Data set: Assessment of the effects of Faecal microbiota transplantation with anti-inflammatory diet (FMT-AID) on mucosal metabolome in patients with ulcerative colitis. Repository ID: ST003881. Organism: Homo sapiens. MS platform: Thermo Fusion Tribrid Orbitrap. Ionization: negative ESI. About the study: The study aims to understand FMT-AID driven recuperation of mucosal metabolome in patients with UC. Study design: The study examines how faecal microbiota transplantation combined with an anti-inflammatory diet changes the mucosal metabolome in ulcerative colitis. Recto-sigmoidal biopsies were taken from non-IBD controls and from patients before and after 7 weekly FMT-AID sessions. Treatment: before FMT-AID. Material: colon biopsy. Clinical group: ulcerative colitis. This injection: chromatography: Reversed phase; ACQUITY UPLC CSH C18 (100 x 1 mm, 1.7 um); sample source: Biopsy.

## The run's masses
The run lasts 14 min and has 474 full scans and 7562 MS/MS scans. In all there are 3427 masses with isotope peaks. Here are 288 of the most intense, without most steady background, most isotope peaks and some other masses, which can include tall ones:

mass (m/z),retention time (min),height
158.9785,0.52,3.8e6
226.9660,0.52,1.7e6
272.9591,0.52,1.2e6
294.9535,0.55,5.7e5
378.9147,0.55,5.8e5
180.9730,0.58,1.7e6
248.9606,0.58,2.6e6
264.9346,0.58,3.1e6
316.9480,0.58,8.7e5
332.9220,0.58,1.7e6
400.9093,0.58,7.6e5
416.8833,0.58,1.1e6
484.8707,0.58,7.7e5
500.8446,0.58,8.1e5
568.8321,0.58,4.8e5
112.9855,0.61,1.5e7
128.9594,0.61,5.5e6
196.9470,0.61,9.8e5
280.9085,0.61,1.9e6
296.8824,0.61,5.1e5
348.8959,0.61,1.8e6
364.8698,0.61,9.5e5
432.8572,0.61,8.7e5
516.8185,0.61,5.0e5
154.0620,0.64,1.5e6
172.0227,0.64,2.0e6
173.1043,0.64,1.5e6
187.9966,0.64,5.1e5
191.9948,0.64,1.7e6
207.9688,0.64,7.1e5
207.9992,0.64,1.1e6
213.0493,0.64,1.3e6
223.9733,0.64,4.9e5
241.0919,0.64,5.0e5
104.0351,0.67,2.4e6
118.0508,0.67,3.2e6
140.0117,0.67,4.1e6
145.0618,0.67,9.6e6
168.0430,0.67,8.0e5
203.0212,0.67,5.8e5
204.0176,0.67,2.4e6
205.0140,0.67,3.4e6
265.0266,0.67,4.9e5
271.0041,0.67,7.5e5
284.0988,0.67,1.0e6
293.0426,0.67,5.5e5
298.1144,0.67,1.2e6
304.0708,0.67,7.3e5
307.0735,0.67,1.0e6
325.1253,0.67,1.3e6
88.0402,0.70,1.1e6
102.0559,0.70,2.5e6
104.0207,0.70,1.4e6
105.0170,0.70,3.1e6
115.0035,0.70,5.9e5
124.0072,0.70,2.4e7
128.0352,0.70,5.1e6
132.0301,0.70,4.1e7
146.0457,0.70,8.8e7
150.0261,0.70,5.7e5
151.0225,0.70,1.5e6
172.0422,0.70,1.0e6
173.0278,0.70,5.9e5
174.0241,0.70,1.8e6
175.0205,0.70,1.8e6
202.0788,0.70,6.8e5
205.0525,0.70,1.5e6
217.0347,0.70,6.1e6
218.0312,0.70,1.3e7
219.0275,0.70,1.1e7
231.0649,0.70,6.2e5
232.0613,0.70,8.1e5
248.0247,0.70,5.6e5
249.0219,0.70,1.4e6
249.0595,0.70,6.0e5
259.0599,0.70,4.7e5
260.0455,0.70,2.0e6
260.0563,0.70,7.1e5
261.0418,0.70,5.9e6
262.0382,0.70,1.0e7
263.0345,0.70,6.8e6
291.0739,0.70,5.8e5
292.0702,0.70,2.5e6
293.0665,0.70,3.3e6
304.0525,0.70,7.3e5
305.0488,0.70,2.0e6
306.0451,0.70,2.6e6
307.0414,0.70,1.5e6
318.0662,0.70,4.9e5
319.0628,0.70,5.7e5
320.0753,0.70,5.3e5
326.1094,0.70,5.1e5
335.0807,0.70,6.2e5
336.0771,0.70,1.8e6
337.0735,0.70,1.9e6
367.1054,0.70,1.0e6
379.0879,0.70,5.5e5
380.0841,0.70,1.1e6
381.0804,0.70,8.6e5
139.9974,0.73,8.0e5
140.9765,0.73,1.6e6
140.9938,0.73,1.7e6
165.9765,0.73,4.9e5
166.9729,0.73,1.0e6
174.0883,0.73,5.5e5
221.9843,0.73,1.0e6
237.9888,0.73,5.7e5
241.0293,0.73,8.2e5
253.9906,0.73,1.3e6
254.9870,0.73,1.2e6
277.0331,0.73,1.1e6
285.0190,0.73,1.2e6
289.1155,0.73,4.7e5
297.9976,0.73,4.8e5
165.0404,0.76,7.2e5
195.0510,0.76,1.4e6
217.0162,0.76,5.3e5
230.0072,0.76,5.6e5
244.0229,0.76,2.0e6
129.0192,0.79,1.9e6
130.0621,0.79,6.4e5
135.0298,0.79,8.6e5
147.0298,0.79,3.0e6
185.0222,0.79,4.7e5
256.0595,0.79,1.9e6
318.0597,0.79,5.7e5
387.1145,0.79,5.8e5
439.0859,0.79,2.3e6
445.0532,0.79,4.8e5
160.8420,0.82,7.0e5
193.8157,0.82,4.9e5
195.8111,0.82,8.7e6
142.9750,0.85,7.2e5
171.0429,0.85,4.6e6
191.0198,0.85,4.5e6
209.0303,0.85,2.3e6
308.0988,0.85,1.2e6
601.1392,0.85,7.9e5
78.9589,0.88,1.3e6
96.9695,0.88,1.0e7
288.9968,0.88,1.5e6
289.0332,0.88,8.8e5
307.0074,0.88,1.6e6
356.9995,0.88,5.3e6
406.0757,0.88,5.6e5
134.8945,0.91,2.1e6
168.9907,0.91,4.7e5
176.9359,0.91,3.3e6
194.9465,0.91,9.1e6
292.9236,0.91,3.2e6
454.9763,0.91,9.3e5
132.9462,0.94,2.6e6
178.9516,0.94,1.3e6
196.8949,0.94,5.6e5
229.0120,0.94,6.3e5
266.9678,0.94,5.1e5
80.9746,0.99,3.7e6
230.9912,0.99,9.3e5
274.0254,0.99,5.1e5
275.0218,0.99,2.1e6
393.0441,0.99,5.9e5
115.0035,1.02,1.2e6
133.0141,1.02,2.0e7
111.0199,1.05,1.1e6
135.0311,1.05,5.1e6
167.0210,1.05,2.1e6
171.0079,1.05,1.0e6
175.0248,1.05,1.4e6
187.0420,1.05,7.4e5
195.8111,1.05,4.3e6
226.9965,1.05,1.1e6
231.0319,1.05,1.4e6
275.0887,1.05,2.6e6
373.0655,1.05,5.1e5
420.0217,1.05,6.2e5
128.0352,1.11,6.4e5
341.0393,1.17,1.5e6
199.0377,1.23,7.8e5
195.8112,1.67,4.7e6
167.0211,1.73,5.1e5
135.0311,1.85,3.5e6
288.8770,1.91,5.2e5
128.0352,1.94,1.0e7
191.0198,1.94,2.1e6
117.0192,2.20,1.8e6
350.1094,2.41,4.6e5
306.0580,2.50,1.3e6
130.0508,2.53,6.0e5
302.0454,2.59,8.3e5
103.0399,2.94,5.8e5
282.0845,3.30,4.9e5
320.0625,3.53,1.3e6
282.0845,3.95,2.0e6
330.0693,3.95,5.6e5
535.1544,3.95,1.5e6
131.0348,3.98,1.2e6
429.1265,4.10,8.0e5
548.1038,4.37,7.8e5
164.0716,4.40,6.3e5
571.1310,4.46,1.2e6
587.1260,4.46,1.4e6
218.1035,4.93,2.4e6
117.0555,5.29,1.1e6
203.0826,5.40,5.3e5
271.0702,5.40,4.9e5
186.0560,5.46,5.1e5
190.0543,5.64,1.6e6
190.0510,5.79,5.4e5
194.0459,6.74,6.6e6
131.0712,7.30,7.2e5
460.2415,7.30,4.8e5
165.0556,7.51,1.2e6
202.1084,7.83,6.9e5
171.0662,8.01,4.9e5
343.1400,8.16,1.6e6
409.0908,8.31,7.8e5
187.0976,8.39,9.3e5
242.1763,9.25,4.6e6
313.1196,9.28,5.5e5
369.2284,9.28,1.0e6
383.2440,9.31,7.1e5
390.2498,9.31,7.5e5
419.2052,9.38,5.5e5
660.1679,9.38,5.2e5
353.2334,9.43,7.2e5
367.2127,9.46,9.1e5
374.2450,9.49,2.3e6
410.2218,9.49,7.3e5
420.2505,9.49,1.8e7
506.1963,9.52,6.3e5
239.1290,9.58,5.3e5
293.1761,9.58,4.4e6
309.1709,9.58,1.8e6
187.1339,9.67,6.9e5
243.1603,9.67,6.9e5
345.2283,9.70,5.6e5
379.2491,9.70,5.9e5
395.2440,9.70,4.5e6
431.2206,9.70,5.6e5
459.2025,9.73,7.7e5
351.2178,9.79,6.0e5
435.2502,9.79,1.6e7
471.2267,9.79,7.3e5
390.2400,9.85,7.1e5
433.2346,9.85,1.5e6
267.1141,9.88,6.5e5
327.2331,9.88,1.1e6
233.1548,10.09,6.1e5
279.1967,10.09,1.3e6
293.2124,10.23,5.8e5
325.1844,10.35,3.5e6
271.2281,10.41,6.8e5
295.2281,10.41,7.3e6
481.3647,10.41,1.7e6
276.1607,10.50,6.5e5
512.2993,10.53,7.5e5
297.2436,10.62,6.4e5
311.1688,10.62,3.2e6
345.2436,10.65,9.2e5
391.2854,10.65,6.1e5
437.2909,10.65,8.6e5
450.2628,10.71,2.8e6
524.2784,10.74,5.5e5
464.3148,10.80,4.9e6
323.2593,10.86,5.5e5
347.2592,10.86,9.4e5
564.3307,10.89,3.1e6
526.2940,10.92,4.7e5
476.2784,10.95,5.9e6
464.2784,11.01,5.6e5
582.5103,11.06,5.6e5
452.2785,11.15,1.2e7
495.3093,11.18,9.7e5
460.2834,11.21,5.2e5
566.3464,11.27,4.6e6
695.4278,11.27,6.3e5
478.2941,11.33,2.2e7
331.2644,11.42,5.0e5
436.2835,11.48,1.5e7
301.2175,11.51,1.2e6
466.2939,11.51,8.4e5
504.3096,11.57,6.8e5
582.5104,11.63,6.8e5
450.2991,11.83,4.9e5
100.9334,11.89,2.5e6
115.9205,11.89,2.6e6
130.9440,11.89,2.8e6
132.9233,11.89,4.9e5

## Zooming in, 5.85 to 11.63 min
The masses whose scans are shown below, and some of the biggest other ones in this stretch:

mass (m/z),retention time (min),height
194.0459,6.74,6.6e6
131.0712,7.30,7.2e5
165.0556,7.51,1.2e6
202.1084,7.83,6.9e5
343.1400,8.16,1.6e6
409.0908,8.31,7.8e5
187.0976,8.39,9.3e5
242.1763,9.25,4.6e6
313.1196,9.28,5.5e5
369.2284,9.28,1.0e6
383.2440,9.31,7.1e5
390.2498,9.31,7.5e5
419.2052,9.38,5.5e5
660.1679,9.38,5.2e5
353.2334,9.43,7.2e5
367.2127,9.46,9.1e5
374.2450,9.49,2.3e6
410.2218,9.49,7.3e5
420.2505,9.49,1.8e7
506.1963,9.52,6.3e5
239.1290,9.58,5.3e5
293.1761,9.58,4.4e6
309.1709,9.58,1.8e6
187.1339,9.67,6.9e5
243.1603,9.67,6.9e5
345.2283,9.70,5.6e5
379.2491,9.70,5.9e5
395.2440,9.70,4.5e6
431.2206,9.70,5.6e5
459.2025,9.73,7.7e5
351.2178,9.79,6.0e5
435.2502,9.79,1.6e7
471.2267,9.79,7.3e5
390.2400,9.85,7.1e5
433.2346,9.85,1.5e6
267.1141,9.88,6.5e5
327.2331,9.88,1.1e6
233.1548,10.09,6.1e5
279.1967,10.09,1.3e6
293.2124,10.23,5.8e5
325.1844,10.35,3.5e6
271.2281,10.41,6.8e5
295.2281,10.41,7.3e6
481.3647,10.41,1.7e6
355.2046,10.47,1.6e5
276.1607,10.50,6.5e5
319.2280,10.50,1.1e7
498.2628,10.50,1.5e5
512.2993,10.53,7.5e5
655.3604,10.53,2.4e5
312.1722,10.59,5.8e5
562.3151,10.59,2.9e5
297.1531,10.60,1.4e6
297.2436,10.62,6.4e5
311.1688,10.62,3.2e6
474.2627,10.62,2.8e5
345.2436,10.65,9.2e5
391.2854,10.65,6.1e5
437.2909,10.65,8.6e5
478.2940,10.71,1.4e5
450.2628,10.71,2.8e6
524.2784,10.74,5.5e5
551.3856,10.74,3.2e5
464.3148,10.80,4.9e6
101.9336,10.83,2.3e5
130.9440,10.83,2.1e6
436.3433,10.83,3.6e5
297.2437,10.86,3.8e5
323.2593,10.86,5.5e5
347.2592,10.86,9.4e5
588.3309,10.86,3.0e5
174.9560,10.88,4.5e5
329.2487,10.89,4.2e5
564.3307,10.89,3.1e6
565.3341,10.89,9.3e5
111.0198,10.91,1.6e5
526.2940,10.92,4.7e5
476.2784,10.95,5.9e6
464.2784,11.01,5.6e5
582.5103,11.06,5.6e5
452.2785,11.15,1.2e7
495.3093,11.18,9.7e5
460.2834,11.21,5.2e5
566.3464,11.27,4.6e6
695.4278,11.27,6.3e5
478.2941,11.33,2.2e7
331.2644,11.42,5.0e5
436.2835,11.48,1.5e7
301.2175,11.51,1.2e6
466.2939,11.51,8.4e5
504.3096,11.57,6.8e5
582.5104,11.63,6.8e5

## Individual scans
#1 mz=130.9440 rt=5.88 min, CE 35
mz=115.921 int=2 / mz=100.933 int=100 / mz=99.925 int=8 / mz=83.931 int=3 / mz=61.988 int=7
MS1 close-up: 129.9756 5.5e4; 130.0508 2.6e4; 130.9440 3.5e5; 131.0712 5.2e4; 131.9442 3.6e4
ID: Likely inorganic or metal-containing ion. Confidence 0.80.

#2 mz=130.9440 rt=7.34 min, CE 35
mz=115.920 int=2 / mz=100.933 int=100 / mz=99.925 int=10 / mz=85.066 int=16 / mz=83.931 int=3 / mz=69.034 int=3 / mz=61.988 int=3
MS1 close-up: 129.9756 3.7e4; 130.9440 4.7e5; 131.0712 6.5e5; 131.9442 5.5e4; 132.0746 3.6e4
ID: Likely inorganic or metal-containing ion. Confidence 0.80. The spectrum may be mixed.

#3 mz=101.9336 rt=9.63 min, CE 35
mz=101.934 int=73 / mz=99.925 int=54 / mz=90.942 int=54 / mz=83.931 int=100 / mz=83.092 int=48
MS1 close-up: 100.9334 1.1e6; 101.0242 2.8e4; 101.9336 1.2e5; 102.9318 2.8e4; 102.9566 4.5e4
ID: Likely inorganic or metal-containing ion. Confidence 0.65.

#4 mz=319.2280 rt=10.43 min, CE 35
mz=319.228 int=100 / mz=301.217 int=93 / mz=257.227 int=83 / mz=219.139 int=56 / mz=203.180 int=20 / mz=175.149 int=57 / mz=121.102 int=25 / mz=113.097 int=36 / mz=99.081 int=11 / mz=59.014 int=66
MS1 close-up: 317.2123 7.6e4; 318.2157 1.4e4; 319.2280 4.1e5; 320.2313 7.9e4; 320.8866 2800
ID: Lipid FA 20:4;O (C20H32O3, [M-H]-), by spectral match. The places of the oxygens and of any double bond are not determined.
Peak assignments:
- m/z 319.228 precursor
- m/z 301.217 C20H29O2- (loss of H2O)
- m/z 257.227 C19H29- (loss of CH2O3)
- m/z 219.139 C14H19O2-
- m/z 203.180 C15H23-
- m/z 175.149 C13H19-
- m/z 121.102 C9H13-
- m/z 113.097 C7H13O-
- m/z 99.081 C6H11O-
- m/z 59.014 C2H3O2-

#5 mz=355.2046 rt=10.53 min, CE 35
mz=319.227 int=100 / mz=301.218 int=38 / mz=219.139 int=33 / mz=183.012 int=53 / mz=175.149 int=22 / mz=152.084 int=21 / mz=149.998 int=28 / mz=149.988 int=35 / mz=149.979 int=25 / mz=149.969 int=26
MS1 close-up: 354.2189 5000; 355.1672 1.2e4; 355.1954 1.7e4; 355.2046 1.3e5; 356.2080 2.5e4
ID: Appears at about the same time as scan 4, and the two masses fit one molecule, C20H32O3, as [M-H]- there and [M+Cl]- here. That would make the ion C20H32ClO3-.
Peak assignments:
- m/z 319.227 C20H31O3- (loss of HCl)
- m/z 301.218 C20H29O2-
- m/z 219.139 C14H19O2-
- m/z 175.149 C13H19-
- m/z 152.084 C9H12O2-•

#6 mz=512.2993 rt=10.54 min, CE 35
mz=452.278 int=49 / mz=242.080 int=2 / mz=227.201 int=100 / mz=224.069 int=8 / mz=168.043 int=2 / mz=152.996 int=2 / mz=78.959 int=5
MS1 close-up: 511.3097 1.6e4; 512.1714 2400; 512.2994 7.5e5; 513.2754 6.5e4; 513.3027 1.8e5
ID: Fragments are those of a lysophosphatidylcholine. Mass fits LPC 14:0, C22H46NO7P, as [M+HCOO]-. The spectrum gives chain length, not branching or attachment site.
Peak assignments:
- m/z 452.278 C21H43NO7P- (loss of C2H4O2)
- m/z 227.201 C14H27O2-
- m/z 224.069 C7H15NO5P-
- m/z 78.959 O3P-

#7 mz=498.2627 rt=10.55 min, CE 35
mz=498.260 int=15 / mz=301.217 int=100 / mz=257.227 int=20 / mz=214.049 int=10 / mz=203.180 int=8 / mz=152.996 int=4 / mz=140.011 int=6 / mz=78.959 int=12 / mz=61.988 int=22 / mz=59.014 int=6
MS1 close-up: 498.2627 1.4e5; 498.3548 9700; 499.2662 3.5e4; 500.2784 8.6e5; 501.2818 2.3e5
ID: Level 3: LPE 20:5 | C25H42NO7P | [M-H]-.
Peak assignments:
- m/z 498.260 precursor
- m/z 301.217 C20H29O2-
- m/z 257.227 C19H29-
- m/z 214.049 C5H13NO6P-
- m/z 203.180 C15H23-
- m/z 140.011 C2H7NO4P-
- m/z 78.959 O3P-
- m/z 59.014 C2H3O2-

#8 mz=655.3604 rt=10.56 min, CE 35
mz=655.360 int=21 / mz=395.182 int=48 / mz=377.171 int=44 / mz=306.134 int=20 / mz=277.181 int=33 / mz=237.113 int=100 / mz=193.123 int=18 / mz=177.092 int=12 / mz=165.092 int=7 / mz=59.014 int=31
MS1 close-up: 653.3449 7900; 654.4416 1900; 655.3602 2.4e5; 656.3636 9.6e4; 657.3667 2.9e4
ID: Composition C36H51N2O9-; not identified further. Confidence 0.91.
Peak assignments:
- m/z 655.360 precursor
- m/z 395.182 C19H27N2O7-
- m/z 377.171 C19H25N2O6-
- m/z 306.134 C16H20NO5-
- m/z 277.181 C17H25O3-
- m/z 237.113 C13H17O4-
- m/z 193.123 C12H17O2-
- m/z 177.092 C11H13O2-
- m/z 165.092 C10H13O2-
- m/z 59.014 C2H3O2-

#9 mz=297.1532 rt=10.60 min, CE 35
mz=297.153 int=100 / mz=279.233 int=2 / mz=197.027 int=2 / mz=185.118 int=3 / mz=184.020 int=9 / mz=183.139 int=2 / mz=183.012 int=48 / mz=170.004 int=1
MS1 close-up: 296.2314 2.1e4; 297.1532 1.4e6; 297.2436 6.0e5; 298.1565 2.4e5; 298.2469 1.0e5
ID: Likely formula C16H26O3S ([M-H]-, ion C16H25O3S-). Confidence 0.99.
Ranked candidates for C16H26O3S [M-H]-:
- 4-decan-3-ylbenzenesulfonic acid, CCCCCCCC(CC)c1ccc(S(=O)(=O)O)cc1 0.19
- 4-decan-2-ylbenzenesulfonic acid, CCCCCCCCC(C)c1ccc(S(=O)(=O)O)cc1 0.07
- 4-decylbenzenesulfonic acid, CCCCCCCCCCc1ccc(S(=O)(=O)O)cc1 0.05
- 4-decan-5-ylbenzenesulfonic acid, CCCCCC(CCCC)c1ccc(S(=O)(=O)O)cc1 0.04
- C10-LAS, CCCCCCC(CCC)c1ccc(S(=O)(=O)O)cc1 0.04
- something else 0.61
Peak assignments:
- m/z 297.153 precursor
- m/z 185.118 C10H17O3-
- m/z 184.020 C8H8O3S-•
- m/z 183.012 C8H7O3S-

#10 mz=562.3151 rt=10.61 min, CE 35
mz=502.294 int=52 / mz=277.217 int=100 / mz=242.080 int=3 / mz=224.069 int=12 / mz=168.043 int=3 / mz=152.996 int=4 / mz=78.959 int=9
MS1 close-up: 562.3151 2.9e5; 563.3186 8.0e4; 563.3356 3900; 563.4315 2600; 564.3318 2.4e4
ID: LPC 18:3, C26H48NO7P, [M+HCOO]-; lysophosphatidylcholine by its class-specific fragments. The chain is known only by its carbons and double bonds.
Peak assignments:
- m/z 502.294 C25H45NO7P- (loss of C2H4O2)
- m/z 277.217 C18H29O2-
- m/z 224.069 C7H15NO5P-
- m/z 78.959 O3P-

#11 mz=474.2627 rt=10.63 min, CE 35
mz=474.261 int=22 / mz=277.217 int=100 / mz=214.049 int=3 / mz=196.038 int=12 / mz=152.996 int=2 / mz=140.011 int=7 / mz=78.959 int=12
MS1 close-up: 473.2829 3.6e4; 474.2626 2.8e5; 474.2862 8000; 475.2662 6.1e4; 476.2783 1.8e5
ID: Fragments are those of a lysophosphatidylethanolamine. Mass fits LPE 18:3, C23H42NO7P, as [M-H]-. The chain is known only by its carbons and double bonds.
Peak assignments:
- m/z 474.261 precursor
- m/z 277.217 C18H29O2-
- m/z 196.038 C5H11NO5P-
- m/z 140.011 C2H7NO4P-
- m/z 78.959 O3P-

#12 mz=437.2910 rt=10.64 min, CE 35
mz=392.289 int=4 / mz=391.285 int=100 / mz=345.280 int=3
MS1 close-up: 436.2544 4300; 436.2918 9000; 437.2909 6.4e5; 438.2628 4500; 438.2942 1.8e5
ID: Composition C25H41O6-; not identified further. Confidence 1.00.
Peak assignments:
- m/z 391.285 C24H39O4- (loss of CH2O2)

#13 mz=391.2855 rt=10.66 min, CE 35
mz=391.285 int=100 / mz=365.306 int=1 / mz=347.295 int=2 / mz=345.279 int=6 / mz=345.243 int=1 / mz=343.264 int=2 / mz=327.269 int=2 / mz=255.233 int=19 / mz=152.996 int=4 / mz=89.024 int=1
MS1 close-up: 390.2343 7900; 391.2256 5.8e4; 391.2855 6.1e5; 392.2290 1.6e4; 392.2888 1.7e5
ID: Appears at about the same time as scan 12, which has this ion among its fragments, so it may be a piece formed before the scan. From this scan alone: Composition C24H39O4-; not identified further. Confidence 1.00.
Peak assignments:
- m/z 391.285 precursor
- m/z 347.295 C23H39O2- (loss of CO2)
- m/z 345.279 C23H37O2- (loss of CH2O2)
- m/z 345.243 C22H33O3- (loss of C2H6O)
- m/z 343.264 C23H35O2- (loss of CH4O2)
- m/z 327.269 C23H35O- (loss of CH2O2 + H2O)
- m/z 255.233 C16H31O2-
- m/z 89.024 C3H5O3-

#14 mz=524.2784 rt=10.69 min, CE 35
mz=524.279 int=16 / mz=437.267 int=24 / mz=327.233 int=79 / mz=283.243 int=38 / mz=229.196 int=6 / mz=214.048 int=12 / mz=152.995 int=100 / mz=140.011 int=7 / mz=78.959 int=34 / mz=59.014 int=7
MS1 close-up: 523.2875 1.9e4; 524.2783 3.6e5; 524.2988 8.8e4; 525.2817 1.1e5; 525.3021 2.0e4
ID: Lipid: LPE 22:6 (C27H44NO7P, [M-H]-). Double-bond position and branching are not determined.
Peak assignments:
- m/z 524.279 precursor
- m/z 327.233 C22H31O2-
- m/z 283.243 C21H31-
- m/z 229.196 C17H25-
- m/z 214.048 C5H13NO6P-
- m/z 152.995 C3H6O5P-
- m/z 140.011 C2H7NO4P-
- m/z 78.959 O3P-
- m/z 59.014 C2H3O2-

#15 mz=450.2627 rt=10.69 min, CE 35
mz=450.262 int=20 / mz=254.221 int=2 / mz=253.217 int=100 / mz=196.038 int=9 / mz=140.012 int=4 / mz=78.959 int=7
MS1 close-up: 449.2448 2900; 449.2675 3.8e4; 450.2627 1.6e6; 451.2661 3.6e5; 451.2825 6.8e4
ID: Level 3: LPE 16:1 | C21H42NO7P | [M-H]-.
Peak assignments:
- m/z 450.262 precursor
- m/z 253.217 C16H29O2-
- m/z 196.038 C5H11NO5P-
- m/z 78.959 O3P-

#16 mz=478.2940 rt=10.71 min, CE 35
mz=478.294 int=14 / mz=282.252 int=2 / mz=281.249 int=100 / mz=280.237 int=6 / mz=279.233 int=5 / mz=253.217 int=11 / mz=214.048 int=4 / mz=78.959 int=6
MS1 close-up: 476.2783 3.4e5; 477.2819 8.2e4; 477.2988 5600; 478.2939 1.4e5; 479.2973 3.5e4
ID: Fragments are those of a lysophosphatidylethanolamine. Mass fits LPE 18:1, C23H46NO7P, as [M-H]-. The chain is known only by its carbons and double bonds.
Peak assignments:
- m/z 478.294 precursor
- m/z 281.249 C18H33O2-
- m/z 279.233 C18H31O2-
- m/z 253.217 C16H29O2-
- m/z 78.959 O3P-

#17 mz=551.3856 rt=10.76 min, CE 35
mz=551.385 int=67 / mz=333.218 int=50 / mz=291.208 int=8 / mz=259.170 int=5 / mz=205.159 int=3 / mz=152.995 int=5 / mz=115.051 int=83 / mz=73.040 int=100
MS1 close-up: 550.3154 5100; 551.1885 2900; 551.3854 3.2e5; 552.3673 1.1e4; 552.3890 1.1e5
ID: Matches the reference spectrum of Antioxidant 1024. Formula C34H52N2O4, ion [M-H]-, structure CC(C)(C)c1cc(CCC(=O)NNC(=O)CCc2cc(C(C)(C)C)c(O)c(C(C)(C)C)c2)cc(C(C)(C)C)c1O.
Peak assignments:
- m/z 551.385 precursor
- m/z 333.218 C19H29N2O3- (piece *CC(=O)NNC(=O)CCc1cc(C(C)(C)C)c(O)c(C(C)(C)C)c1)
- m/z 291.208 C17H27N2O2- (piece *NNC(=O)CCc1cc(C(C)(C)C)c(O)c(C(C)(C)C)c1)
- m/z 259.170 C17H23O2- (piece *C(=O)CCc1cc(C(C)(C)C)c(O)c(C(C)(C)C)c1)
- m/z 115.051 C4H7N2O2-
- m/z 73.040 C2H5N2O-

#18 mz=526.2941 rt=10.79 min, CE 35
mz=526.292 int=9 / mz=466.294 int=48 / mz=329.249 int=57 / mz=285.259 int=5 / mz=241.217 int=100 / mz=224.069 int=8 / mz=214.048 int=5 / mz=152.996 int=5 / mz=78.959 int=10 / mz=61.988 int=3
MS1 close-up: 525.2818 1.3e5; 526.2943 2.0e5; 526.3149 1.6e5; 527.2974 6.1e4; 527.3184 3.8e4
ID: [M-H]- of LPE 22:5, C27H46NO7P (rule-based lipid annotation).
Peak assignments:
- m/z 526.292 precursor
- m/z 329.249 C22H33O2-
- m/z 241.217 C15H29O2-
- m/z 224.069 C7H15NO5P-
- m/z 214.048 C5H13NO6P-
- m/z 152.996 C3H6O5P-
- m/z 78.959 O3P-

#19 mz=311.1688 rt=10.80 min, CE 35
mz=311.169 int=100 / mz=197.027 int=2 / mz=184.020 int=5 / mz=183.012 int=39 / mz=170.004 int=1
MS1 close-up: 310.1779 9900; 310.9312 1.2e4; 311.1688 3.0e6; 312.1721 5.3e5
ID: Likely formula C17H28O3S ([M-H]-, ion C17H27O3S-). Confidence 0.99.
Ranked candidates for C17H28O3S [M-H]-:
- 4-undecan-3-ylbenzenesulfonic acid, CCCCCCCCC(CC)c1ccc(S(=O)(=O)O)cc1 0.13
- 4-undecan-6-ylbenzenesulfonic acid, CCCCCC(CCCCC)c1ccc(S(=O)(=O)O)cc1 0.11
- C11-LAS, CCCCCCC(CCCC)c1ccc(S(=O)(=O)O)cc1 0.07
- 4-undecan-2-ylbenzenesulfonic acid, CCCCCCCCCC(C)c1ccc(S(=O)(=O)O)cc1 0.07
- something else 0.62
Peak assignments:
- m/z 311.169 precursor
- m/z 197.027 C9H9O3S-
- m/z 184.020 C8H8O3S-•
- m/z 183.012 C8H7O3S-

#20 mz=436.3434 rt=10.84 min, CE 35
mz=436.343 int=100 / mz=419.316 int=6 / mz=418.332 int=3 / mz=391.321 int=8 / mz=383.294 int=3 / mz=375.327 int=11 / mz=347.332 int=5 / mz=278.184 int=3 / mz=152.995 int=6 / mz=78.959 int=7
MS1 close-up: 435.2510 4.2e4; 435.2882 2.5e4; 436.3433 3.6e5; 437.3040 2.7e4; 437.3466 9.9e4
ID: Composition C26H46NO4-; not identified further. Confidence 0.95.
Peak assignments:
- m/z 436.343 precursor
- m/z 419.316 C26H43O4- (loss of NH3)
- m/z 418.332 C26H44NO3- (loss of H2O)
- m/z 391.321 C25H43O3- (loss of CH3NO)
- m/z 383.294 C26H39O2- (loss of 2 H2O + NH3)
- m/z 375.327 C25H43O2- (loss of CH3NO2)
- m/z 347.332 C24H43O- (loss of C2H3NO3)

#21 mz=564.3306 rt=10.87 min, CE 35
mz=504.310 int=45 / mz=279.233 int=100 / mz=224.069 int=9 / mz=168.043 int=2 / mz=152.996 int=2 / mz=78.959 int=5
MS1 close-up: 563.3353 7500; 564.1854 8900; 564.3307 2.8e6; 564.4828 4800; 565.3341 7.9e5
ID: [M+HCOO]- of LPC 18:2, C26H50NO7P (rule-based lipid annotation). Double-bond position and branching are not determined.
Peak assignments:
- m/z 504.310 C25H47NO7P- (loss of C2H4O2)
- m/z 279.233 C18H31O2-
- m/z 224.069 C7H15NO5P-
- m/z 78.959 O3P-

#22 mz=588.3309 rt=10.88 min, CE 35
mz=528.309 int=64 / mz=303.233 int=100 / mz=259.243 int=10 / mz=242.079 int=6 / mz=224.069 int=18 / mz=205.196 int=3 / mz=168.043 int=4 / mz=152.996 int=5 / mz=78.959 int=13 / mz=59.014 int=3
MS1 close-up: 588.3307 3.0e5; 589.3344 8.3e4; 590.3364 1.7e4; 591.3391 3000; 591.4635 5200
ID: Lipid: LPC 20:4 (C28H50NO7P, [M+HCOO]-). The chain is known only by its carbons and double bonds.
Peak assignments:
- m/z 528.309 C27H47NO7P- (loss of C2H4O2)
- m/z 303.233 C20H31O2-
- m/z 259.243 C19H31-
- m/z 242.079 C7H17NO6P-
- m/z 224.069 C7H15NO5P-
- m/z 168.043 C4H11NO4P-
- m/z 152.996 C3H6O5P-
- m/z 78.959 O3P-

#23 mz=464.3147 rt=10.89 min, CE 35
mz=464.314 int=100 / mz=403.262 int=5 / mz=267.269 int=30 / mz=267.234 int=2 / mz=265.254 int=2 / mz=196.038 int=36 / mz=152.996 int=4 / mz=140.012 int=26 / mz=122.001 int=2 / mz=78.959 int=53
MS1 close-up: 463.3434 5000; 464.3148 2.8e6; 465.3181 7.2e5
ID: Composition C23H47NO6P-; not identified further. Confidence 1.00.
Peak assignments:
- m/z 464.314 precursor
- m/z 403.262 C21H40O5P- (loss of C2H7NO)
- m/z 267.269 C18H35O-
- m/z 265.254 C18H33O-
- m/z 196.038 C5H11NO5P-
- m/z 152.996 C3H6O5P-
- m/z 140.012 C2H7NO4P-
- m/z 122.001 C2H5NO3P-
- m/z 78.959 O3P-

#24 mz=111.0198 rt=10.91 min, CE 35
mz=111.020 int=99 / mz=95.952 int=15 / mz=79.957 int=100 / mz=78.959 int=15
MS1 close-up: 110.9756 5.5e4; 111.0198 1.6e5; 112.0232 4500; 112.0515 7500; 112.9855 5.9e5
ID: Likely inorganic or metal-containing ion. Confidence 0.80.

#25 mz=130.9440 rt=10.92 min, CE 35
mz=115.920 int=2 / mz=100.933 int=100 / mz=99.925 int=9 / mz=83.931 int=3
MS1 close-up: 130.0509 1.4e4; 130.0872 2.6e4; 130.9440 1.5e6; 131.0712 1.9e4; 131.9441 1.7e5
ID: Likely inorganic or metal-containing ion. Confidence 0.80.

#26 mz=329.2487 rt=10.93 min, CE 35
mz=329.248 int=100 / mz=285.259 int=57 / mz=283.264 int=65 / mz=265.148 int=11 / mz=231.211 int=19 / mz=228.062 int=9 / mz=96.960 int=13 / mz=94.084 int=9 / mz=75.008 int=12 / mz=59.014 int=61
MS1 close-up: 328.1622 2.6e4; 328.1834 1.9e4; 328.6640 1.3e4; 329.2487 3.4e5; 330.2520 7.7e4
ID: Composition C22H33O2-; not identified further. Confidence 1.00.
Peak assignments:
- m/z 329.248 precursor
- m/z 285.259 C21H33- (loss of CO2)
- m/z 231.211 C17H27- (loss of C5H6O2)
- m/z 59.014 C2H3O2-

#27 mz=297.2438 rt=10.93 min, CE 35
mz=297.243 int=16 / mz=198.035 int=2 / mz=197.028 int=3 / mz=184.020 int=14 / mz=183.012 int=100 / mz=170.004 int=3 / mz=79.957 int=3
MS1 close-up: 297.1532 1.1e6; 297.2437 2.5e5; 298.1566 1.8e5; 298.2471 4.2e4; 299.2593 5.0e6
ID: Likely formula C18H34O3 ([M-H]-, ion C18H33O3-). The spectrum may be mixed.

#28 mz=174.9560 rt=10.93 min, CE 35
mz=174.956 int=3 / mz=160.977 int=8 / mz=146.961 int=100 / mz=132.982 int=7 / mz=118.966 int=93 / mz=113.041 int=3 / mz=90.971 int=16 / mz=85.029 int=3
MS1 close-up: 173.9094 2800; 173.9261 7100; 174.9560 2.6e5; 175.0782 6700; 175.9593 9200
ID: Probably not a sample metabolite as such: calcium adduct ion, CaC3H3O6-. Confidence 0.89.

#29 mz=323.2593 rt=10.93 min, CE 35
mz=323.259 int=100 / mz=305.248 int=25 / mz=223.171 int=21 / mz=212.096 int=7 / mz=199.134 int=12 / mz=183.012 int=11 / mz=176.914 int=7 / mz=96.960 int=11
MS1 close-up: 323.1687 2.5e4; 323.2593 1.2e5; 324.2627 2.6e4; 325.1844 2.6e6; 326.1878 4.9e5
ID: A weak lead: FA 20:2;O, C20H36O3, [M-H]-. Confidence 0.65.
Peak assignments:
- m/z 323.259 precursor
- m/z 305.248 C20H33O2- (loss of H2O)
- m/z 223.171 C14H23O2-
- m/z 199.134 C11H19O3-

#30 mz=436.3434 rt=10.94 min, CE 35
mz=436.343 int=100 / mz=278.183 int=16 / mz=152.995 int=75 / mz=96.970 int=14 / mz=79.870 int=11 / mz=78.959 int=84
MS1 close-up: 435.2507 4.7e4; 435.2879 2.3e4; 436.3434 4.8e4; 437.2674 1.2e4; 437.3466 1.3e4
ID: Composition C26H46NO4-; not identified further. A better scan would help confirm this. Some main peaks are unassigned, so the spectrum may be mixed.

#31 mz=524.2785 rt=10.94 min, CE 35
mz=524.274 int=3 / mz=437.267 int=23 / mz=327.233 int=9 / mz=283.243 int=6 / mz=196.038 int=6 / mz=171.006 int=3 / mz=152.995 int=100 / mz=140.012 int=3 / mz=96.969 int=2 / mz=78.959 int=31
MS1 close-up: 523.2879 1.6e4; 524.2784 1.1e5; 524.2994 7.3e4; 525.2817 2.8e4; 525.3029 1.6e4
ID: Likely formula C27H44NO7P ([M-H]-, ion C27H43NO7P-). Confidence 0.99.
Peak assignments:
- m/z 524.274 precursor
- m/z 327.233 C22H31O2-
- m/z 283.243 C21H31-
- m/z 196.038 C5H11NO5P-
- m/z 152.995 C3H6O5P-
- m/z 78.959 O3P-

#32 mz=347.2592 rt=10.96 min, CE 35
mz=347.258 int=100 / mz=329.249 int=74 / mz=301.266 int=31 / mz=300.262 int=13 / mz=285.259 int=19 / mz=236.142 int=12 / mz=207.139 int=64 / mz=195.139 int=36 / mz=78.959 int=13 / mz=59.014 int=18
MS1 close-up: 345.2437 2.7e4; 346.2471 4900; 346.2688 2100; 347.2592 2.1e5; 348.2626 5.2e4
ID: Likely formula C22H36O3 ([M-H]-, ion C22H35O3-). Confidence 0.95.
Peak assignments:
- m/z 347.258 precursor
- m/z 329.249 C22H33O2- (loss of H2O)
- m/z 285.259 C21H33- (loss of CH2O3)
- m/z 236.142 C14H20O3-•
- m/z 207.139 C13H19O2-
- m/z 195.139 C12H19O2-
- m/z 59.014 C2H3O2-

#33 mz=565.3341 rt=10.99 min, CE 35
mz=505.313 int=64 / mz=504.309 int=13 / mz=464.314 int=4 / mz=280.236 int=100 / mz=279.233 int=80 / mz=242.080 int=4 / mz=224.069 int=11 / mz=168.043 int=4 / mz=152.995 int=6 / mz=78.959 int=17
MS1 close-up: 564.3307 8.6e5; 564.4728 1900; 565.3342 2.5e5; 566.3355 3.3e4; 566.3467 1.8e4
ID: Composition C27H51NO9P-; not identified further. The selected precursor is its M+1 isotope peak.

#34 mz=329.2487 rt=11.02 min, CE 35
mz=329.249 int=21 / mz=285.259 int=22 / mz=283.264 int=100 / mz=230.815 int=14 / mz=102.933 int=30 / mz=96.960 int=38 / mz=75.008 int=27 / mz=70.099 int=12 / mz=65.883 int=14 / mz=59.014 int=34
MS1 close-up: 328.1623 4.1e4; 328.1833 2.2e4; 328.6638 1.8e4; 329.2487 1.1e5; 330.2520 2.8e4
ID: Elutes with scan 32, whose fragments include this mass, so it may be a piece formed before the scan. Going by this scan only: Tentative composition C22H33O2-. A better scan would help confirm this. Some main peaks are unassigned, so the spectrum may be mixed.

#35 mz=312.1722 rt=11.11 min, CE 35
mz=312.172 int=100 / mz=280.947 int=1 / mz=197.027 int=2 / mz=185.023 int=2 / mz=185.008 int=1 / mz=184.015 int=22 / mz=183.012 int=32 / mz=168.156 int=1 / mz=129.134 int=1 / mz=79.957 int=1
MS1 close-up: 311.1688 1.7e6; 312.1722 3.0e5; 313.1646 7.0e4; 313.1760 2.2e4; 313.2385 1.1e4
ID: Likely formula C17H28O3S ([M-H]-, ion C17H27O3S-). The selected precursor is its M+1 isotope peak. Confidence 0.93.

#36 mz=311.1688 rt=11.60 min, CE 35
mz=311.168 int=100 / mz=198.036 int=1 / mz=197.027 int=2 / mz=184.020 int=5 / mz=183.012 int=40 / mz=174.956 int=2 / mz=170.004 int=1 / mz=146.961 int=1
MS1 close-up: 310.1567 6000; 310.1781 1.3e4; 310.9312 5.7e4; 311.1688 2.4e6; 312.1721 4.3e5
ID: Likely formula C17H28O3S ([M-H]-, ion C17H27O3S-). Confidence 0.99.
Ranked candidates for C17H28O3S [M-H]-:
- 4-undecan-3-ylbenzenesulfonic acid, CCCCCCCCC(CC)c1ccc(S(=O)(=O)O)cc1 0.13
- 4-undecan-6-ylbenzenesulfonic acid, CCCCCC(CCCCC)c1ccc(S(=O)(=O)O)cc1 0.11
- C11-LAS, CCCCCCC(CCCC)c1ccc(S(=O)(=O)O)cc1 0.07
- 4-undecan-2-ylbenzenesulfonic acid, CCCCCCCCCC(C)c1ccc(S(=O)(=O)O)cc1 0.07
- something else 0.62
Peak assignments:
- m/z 311.168 precursor
- m/z 197.027 C9H9O3S-
- m/z 184.020 C8H8O3S-•
- m/z 183.012 C8H7O3S-

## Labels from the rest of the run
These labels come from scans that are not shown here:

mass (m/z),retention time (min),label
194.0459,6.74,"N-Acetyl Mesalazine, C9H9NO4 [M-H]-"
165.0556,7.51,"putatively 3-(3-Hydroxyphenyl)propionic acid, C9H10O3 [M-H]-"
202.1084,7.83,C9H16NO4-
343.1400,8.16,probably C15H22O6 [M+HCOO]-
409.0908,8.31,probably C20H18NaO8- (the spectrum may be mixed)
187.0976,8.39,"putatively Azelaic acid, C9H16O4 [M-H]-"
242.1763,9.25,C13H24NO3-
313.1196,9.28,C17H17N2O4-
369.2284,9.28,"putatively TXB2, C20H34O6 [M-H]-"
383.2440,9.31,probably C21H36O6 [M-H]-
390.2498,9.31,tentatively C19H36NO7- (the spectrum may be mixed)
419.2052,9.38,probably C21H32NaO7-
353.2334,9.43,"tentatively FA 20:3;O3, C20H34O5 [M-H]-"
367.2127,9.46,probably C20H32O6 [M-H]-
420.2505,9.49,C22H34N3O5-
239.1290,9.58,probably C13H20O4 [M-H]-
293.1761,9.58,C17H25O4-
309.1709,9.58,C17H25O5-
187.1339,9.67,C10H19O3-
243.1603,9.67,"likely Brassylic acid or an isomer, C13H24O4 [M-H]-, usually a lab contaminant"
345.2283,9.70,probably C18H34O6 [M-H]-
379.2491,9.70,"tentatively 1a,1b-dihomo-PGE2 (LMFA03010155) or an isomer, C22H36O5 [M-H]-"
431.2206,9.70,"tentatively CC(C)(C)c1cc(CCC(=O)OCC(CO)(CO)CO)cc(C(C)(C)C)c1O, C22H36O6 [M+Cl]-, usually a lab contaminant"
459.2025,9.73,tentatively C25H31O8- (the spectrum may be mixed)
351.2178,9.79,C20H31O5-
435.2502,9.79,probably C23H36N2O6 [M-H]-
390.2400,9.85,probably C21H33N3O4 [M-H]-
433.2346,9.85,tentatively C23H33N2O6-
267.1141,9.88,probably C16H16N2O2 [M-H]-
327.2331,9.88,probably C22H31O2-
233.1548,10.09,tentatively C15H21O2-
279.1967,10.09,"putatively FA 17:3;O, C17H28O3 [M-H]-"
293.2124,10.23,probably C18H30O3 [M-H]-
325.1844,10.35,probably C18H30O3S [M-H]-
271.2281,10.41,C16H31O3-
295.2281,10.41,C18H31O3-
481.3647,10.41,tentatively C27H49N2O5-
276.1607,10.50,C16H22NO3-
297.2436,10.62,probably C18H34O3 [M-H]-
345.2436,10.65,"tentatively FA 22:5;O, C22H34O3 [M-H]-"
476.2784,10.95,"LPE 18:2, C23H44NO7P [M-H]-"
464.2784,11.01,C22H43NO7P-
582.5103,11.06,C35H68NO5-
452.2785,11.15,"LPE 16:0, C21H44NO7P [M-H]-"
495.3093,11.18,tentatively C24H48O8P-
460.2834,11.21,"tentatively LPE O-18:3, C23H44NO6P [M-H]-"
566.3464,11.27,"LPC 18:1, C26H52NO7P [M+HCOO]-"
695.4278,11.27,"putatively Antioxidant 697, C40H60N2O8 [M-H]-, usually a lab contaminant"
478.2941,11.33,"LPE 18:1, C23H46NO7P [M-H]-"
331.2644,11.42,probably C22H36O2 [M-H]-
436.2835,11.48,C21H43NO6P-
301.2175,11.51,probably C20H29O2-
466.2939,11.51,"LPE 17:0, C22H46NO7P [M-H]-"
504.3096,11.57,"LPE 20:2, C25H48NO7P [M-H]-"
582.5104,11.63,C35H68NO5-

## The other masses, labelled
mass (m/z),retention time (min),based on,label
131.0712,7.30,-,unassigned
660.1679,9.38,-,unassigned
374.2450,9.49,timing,probably [M-H]- of the molecule that gives 420.2505 (C21H33N3O3)
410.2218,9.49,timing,probably [M+Cl]- of the molecule that gives 420.2505 (C21H33N3O3)
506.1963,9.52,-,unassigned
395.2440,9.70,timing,"probably [M-H]- of the molecule that gives 431.2206 (C22H36O6), usually a lab contaminant"
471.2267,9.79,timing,probably [M+Cl]- of the molecule that gives 435.2502 (C23H36N2O6)
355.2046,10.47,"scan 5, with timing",probably [M+Cl]- of the molecule that gives 319.2280 (putatively FA 20:4;O)
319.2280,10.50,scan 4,"putatively FA 20:4;O, C20H32O3 [M-H]-"
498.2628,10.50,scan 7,"LPE 20:5, C25H42NO7P [M-H]-"
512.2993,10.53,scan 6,"LPC 14:0, C22H46NO7P [M+HCOO]-"
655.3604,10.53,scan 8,C36H51N2O9-
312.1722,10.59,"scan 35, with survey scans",probably an isotope peak of 311.1688
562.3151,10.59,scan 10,"LPC 18:3, C26H48NO7P [M+HCOO]-"
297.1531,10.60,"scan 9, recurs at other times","probably C16H26O3S [M-H]- (perhaps background, or a peak's tail)"
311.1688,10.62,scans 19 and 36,probably C17H28O3S [M-H]-
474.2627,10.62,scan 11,"LPE 18:3, C23H42NO7P [M-H]-"
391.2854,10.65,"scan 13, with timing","C24H39O4-, probably an in-source fragment of the molecule that gives 437.2909 (C25H41O6-)"
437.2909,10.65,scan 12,C25H41O6-
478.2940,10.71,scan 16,"LPE 18:1, C23H46NO7P [M-H]-"
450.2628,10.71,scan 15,"LPE 16:1, C21H42NO7P [M-H]-"
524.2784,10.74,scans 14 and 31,"LPE 22:6, C27H44NO7P [M-H]-"
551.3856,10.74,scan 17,"putatively Antioxidant 1024, C34H52N2O4 [M-H]-, usually a lab contaminant"
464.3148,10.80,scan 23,C23H47NO6P-
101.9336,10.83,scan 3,probably an inorganic or metal-containing ion
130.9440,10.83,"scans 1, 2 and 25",probably an inorganic or metal-containing ion
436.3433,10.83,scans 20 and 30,C26H46NO4-
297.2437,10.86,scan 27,probably C18H34O3 [M-H]- (the spectrum may be mixed)
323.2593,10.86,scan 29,"tentatively FA 20:2;O, C20H36O3 [M-H]-"
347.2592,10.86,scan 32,probably C22H36O3 [M-H]-
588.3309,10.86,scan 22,"LPC 20:4, C28H50NO7P [M+HCOO]-"
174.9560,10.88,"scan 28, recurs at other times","probably a calcium adduct ion (perhaps background, or a peak's tail)"
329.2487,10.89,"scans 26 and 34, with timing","C22H33O2-, probably an in-source fragment of the molecule that gives 347.2592 (C22H36O3)"
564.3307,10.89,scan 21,"LPC 18:2, C26H50NO7P [M+HCOO]-"
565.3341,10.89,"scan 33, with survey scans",probably an isotope peak of 564.3307
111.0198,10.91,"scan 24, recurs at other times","probably an inorganic or metal-containing ion (perhaps background, or a peak's tail)"
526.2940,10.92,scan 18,"LPE 22:5, C27H46NO7P [M-H]-"

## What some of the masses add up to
- At 9.49 min, 3 masses probably come from one molecule, C21H33N3O3: 420.2505 [M+HCOO]-, 374.2450 [M-H]- and 410.2218 [M+Cl]-.
- At 9.70 min, 2 masses probably come from one molecule, tentatively CC(C)(C)c1cc(CCC(=O)OCC(CO)(CO)CO)cc(C(C)(C)C)c1O (C22H36O6), usually a lab contaminant: 431.2206 [M+Cl]- and 395.2440 [M-H]-.
- At 9.79 min, 2 masses probably come from one molecule, C23H36N2O6: 435.2502 [M-H]- and 471.2267 [M+Cl]-.
- At 10.50 min, 2 masses probably come from one molecule, putatively FA 20:4;O (C20H32O3): 319.2280 [M-H]- and 355.2046 [M+Cl]-.
- At 10.86 min, 2 masses probably come from one molecule, C22H36O3: 347.2592 [M-H]- and 329.2487 fragment.